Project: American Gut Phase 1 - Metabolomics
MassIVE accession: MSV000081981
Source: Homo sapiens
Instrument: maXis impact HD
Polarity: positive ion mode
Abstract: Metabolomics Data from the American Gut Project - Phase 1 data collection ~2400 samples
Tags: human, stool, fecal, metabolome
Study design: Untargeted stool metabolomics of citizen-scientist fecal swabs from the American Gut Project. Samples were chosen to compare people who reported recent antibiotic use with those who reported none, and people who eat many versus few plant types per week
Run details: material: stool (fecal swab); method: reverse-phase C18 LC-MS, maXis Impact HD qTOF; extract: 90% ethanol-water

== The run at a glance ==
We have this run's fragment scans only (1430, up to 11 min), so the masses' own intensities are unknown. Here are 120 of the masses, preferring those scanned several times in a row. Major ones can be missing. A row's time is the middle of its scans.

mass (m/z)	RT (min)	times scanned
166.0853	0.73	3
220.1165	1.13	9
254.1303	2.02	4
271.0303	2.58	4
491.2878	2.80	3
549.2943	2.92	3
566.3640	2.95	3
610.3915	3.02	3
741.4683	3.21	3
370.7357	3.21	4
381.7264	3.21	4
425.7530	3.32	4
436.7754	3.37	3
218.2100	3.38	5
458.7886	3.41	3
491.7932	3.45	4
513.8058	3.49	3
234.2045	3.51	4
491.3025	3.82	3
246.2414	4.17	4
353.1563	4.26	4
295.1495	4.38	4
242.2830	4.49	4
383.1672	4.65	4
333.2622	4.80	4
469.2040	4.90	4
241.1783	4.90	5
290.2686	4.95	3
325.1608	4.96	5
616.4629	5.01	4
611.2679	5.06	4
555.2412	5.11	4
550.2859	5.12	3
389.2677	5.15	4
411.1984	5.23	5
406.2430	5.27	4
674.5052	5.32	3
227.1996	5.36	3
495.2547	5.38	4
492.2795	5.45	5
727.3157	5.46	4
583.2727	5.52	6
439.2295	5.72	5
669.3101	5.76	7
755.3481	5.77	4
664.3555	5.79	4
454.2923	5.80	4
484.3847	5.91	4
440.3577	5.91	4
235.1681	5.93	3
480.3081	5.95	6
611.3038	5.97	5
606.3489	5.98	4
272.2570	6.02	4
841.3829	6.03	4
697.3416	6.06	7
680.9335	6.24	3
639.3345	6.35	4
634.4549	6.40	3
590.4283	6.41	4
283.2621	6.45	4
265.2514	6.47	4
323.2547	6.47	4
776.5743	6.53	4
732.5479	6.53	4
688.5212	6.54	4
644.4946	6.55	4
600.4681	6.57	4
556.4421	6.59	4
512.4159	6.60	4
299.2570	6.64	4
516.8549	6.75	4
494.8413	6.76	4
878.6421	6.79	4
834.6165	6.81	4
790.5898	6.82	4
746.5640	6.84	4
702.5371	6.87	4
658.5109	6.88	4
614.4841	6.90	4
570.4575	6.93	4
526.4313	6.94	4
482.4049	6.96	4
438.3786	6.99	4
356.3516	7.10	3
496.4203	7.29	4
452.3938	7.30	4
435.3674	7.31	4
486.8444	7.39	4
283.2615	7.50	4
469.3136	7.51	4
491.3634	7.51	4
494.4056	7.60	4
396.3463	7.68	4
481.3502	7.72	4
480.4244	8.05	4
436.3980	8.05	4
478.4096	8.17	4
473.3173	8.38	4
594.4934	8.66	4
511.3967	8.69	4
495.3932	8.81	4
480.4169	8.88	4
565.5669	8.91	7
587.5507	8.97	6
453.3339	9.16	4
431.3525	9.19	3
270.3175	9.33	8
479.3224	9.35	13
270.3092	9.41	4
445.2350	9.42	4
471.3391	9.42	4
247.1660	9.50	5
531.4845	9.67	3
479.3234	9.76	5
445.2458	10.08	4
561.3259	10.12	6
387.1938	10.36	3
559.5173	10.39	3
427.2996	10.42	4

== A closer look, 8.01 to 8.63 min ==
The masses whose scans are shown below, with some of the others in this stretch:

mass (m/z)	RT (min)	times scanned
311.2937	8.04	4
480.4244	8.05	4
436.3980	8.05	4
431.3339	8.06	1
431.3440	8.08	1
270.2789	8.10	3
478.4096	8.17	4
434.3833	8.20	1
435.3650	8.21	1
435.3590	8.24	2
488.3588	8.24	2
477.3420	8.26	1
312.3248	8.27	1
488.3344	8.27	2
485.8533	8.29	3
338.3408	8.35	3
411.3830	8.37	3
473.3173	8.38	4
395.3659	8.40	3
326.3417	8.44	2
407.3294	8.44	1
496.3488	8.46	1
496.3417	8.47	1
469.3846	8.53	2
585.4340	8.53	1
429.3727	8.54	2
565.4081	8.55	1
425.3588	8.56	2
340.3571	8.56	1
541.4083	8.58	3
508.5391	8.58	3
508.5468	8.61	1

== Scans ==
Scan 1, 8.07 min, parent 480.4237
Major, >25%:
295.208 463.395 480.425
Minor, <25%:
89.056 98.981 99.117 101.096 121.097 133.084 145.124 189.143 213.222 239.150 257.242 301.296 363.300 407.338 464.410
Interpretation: Mass differences fit NH3 to 463.395. Small ions: 99.117 C7H15+.

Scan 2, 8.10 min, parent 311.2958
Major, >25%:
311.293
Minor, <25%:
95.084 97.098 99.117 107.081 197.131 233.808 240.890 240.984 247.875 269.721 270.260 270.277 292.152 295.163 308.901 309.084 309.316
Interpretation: Best ion formula, uncertain: C20H39O2+. A better scan would help confirm this.

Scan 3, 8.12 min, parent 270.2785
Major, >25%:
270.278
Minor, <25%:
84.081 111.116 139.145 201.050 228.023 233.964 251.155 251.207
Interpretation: Best ion formula, uncertain: C17H36NO+.

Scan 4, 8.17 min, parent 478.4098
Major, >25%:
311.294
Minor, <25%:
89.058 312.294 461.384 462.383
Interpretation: The ion is C26H56NO6+. Some main peaks are unassigned, so the spectrum may be mixed.

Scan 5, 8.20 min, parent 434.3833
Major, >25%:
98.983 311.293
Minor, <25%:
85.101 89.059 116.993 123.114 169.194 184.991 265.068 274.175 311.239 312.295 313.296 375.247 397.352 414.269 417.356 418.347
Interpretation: The ion is C24H52NO5+. Some main peaks are unassigned, so the spectrum may be mixed.

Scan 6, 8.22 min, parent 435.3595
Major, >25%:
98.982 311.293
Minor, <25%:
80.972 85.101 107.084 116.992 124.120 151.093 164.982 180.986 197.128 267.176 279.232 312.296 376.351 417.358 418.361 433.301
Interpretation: The ion is C24H52O4P+. A better scan would help confirm this. Some main peaks are unassigned, so the spectrum may be mixed.

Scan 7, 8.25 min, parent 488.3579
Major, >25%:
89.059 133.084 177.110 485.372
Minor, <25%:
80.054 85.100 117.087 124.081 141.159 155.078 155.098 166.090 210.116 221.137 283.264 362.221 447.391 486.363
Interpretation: Small ions: 89.059 C4H9O2+.

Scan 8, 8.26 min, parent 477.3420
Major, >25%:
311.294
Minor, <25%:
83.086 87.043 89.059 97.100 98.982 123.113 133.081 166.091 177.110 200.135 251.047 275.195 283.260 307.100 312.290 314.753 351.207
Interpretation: Fragments: 311.294 C20H39O2+, 89.059 C4H9O2+, 87.043 C4H7O2+, 83.086 C6H11+. Best ion formula, uncertain: C25H49O8+. (p = 0.59).
Structure candidates for C25H48O8 [M+H]+, most likely first:
- CCCCCCC(CCCCCCCCCCC(=O)OC)OC1OC(CO)C(O)C(O)C1O (13%)
- CC(C)CCCCCCCCCCCCC(OC1OC(CO)C(O)C(O)C1O)C(C)C(=O)O (3%)
- not listed (84%)

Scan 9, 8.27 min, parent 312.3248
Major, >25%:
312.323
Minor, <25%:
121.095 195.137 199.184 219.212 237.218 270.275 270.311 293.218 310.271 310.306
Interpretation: Best ion formula, uncertain: C20H42NO+. A better scan would help confirm this.

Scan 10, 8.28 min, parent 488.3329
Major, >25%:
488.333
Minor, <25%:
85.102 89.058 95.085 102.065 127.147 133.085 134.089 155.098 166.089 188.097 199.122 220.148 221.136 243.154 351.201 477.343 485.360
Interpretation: Best ion formula, uncertain: C27H47NNaO5+. Another ion of the same compound would help confirm this.

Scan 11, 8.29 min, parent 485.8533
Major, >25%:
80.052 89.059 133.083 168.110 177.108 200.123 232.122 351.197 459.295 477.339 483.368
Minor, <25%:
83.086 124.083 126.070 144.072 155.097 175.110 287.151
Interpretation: Small ions: 89.059 C4H9O2+, 83.086 C6H11+.

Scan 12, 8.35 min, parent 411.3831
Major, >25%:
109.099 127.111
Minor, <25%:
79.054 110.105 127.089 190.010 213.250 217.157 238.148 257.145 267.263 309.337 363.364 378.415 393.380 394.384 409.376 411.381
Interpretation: The ion is C26H51O3+. A better scan would help confirm this. Some main peaks are unassigned, so the spectrum may be mixed.

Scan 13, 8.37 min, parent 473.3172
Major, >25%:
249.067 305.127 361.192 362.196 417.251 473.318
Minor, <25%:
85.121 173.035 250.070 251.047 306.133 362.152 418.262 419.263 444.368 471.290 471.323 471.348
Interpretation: Best ion formula, uncertain: C29H46O3P+. A better scan would help confirm this.

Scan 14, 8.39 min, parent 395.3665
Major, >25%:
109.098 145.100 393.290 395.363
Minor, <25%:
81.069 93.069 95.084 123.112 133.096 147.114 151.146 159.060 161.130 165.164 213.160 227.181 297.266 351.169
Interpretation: Small ions: 165.164 C12H21+, 145.100 C11H13+, 81.069 C6H9+.

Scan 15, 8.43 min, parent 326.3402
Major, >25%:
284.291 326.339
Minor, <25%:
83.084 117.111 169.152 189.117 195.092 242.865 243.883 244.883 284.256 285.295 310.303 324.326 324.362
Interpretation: The ion is C21H44NO+. A better scan would help confirm this.

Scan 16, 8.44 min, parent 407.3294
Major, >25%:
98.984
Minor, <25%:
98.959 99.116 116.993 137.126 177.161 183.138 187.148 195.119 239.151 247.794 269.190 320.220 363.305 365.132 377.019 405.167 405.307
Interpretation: Ion C22H48O4P+, likely [M+H]+ of C22H47O4P; structure open. A better scan would help confirm this. (p = 0.80).
Structure candidates for C22H47O4P [M+H]+, most likely first:
- diheptyl octyl phosphate, CCCCCCCCOP(=O)(OCCCCCCC)OCCCCCCC (5%)
- bis(9-methyldecyl) hydrogen phosphate, CC(C)CCCCCCCCOP(=O)(O)OCCCCCCCCC(C)C (4%)
- diundecyl hydrogen phosphate, CCCCCCCCCCCOP(=O)(O)OCCCCCCCCCCC (4%)
- not listed (87%)

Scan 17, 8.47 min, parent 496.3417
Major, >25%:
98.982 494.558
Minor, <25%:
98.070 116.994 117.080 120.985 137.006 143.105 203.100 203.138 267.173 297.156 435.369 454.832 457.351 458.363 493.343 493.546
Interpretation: Small ions: 98.070 C4H8N3+.

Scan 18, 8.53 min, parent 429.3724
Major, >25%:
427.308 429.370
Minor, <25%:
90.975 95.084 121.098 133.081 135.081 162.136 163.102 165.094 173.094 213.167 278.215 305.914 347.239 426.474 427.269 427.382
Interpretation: The ion is C29H49O2+. A better scan would help confirm this.

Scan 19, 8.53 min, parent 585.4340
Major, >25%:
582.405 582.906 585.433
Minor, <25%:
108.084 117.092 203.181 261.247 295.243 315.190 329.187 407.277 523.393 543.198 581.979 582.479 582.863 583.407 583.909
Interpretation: Best ion formula, uncertain: C31H62NaO8+. A better scan would help confirm this.

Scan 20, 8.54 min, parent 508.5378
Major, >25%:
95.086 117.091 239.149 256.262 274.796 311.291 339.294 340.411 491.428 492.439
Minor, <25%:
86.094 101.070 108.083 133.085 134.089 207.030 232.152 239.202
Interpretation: Small ions: 101.070 C4H9N2O+, 95.086 C7H11+.

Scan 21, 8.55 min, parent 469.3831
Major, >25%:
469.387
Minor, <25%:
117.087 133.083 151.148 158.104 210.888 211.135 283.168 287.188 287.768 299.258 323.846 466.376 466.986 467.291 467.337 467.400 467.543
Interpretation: Best ion formula, uncertain: C26H54NaO5+. Another ion of the same compound would help confirm this.

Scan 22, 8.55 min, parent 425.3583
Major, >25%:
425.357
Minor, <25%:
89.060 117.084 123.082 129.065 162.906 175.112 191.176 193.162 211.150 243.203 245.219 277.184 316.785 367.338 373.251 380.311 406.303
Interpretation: Best ion formula, uncertain: C24H50NaO4+. Another ion of the same compound would help confirm this.

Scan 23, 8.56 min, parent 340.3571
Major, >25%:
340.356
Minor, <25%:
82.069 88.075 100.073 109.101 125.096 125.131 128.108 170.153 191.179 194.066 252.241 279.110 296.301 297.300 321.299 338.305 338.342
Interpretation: Best ion formula, uncertain: C22H46NO+.

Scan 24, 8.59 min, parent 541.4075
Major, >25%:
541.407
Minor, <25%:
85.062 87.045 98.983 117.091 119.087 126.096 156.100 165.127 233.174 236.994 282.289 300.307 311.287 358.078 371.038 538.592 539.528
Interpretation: Best ion formula, uncertain: C29H58NaO7+. Another ion of the same compound would help confirm this.

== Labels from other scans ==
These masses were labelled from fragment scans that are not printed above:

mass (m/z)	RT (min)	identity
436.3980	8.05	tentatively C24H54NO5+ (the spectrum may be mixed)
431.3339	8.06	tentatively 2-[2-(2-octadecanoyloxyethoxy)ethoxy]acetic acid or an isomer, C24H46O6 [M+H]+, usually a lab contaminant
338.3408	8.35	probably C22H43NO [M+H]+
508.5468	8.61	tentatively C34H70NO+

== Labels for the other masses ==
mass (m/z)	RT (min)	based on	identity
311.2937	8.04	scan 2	tentatively C20H39O2+
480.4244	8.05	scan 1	unknown
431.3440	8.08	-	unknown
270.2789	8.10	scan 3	tentatively C17H36NO+
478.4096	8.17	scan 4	probably C26H56NO6+ (the spectrum may be mixed)
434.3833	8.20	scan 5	probably C24H52NO5+ (the spectrum may be mixed)
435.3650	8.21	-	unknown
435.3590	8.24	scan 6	probably C24H52O4P+ (the spectrum may be mixed)
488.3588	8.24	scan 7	unknown
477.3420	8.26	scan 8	tentatively C25H49O8+
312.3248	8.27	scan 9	tentatively C20H42NO+
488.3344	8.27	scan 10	tentatively C27H47NNaO5+
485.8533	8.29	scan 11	unknown
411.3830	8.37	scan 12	probably C26H51O3+ (the spectrum may be mixed)
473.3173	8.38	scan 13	tentatively C29H46O3P+
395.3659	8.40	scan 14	unknown
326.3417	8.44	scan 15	probably C21H44NO+
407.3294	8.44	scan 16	probably C22H47O4P [M+H]+
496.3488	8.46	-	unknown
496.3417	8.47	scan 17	unknown
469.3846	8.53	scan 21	tentatively C26H54NaO5+
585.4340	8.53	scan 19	tentatively C31H62NaO8+
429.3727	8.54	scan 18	probably C29H49O2+
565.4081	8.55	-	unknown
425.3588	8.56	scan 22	tentatively C24H50NaO4+
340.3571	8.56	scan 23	tentatively C22H46NO+
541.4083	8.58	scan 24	tentatively C29H58NaO7+
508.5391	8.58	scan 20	unknown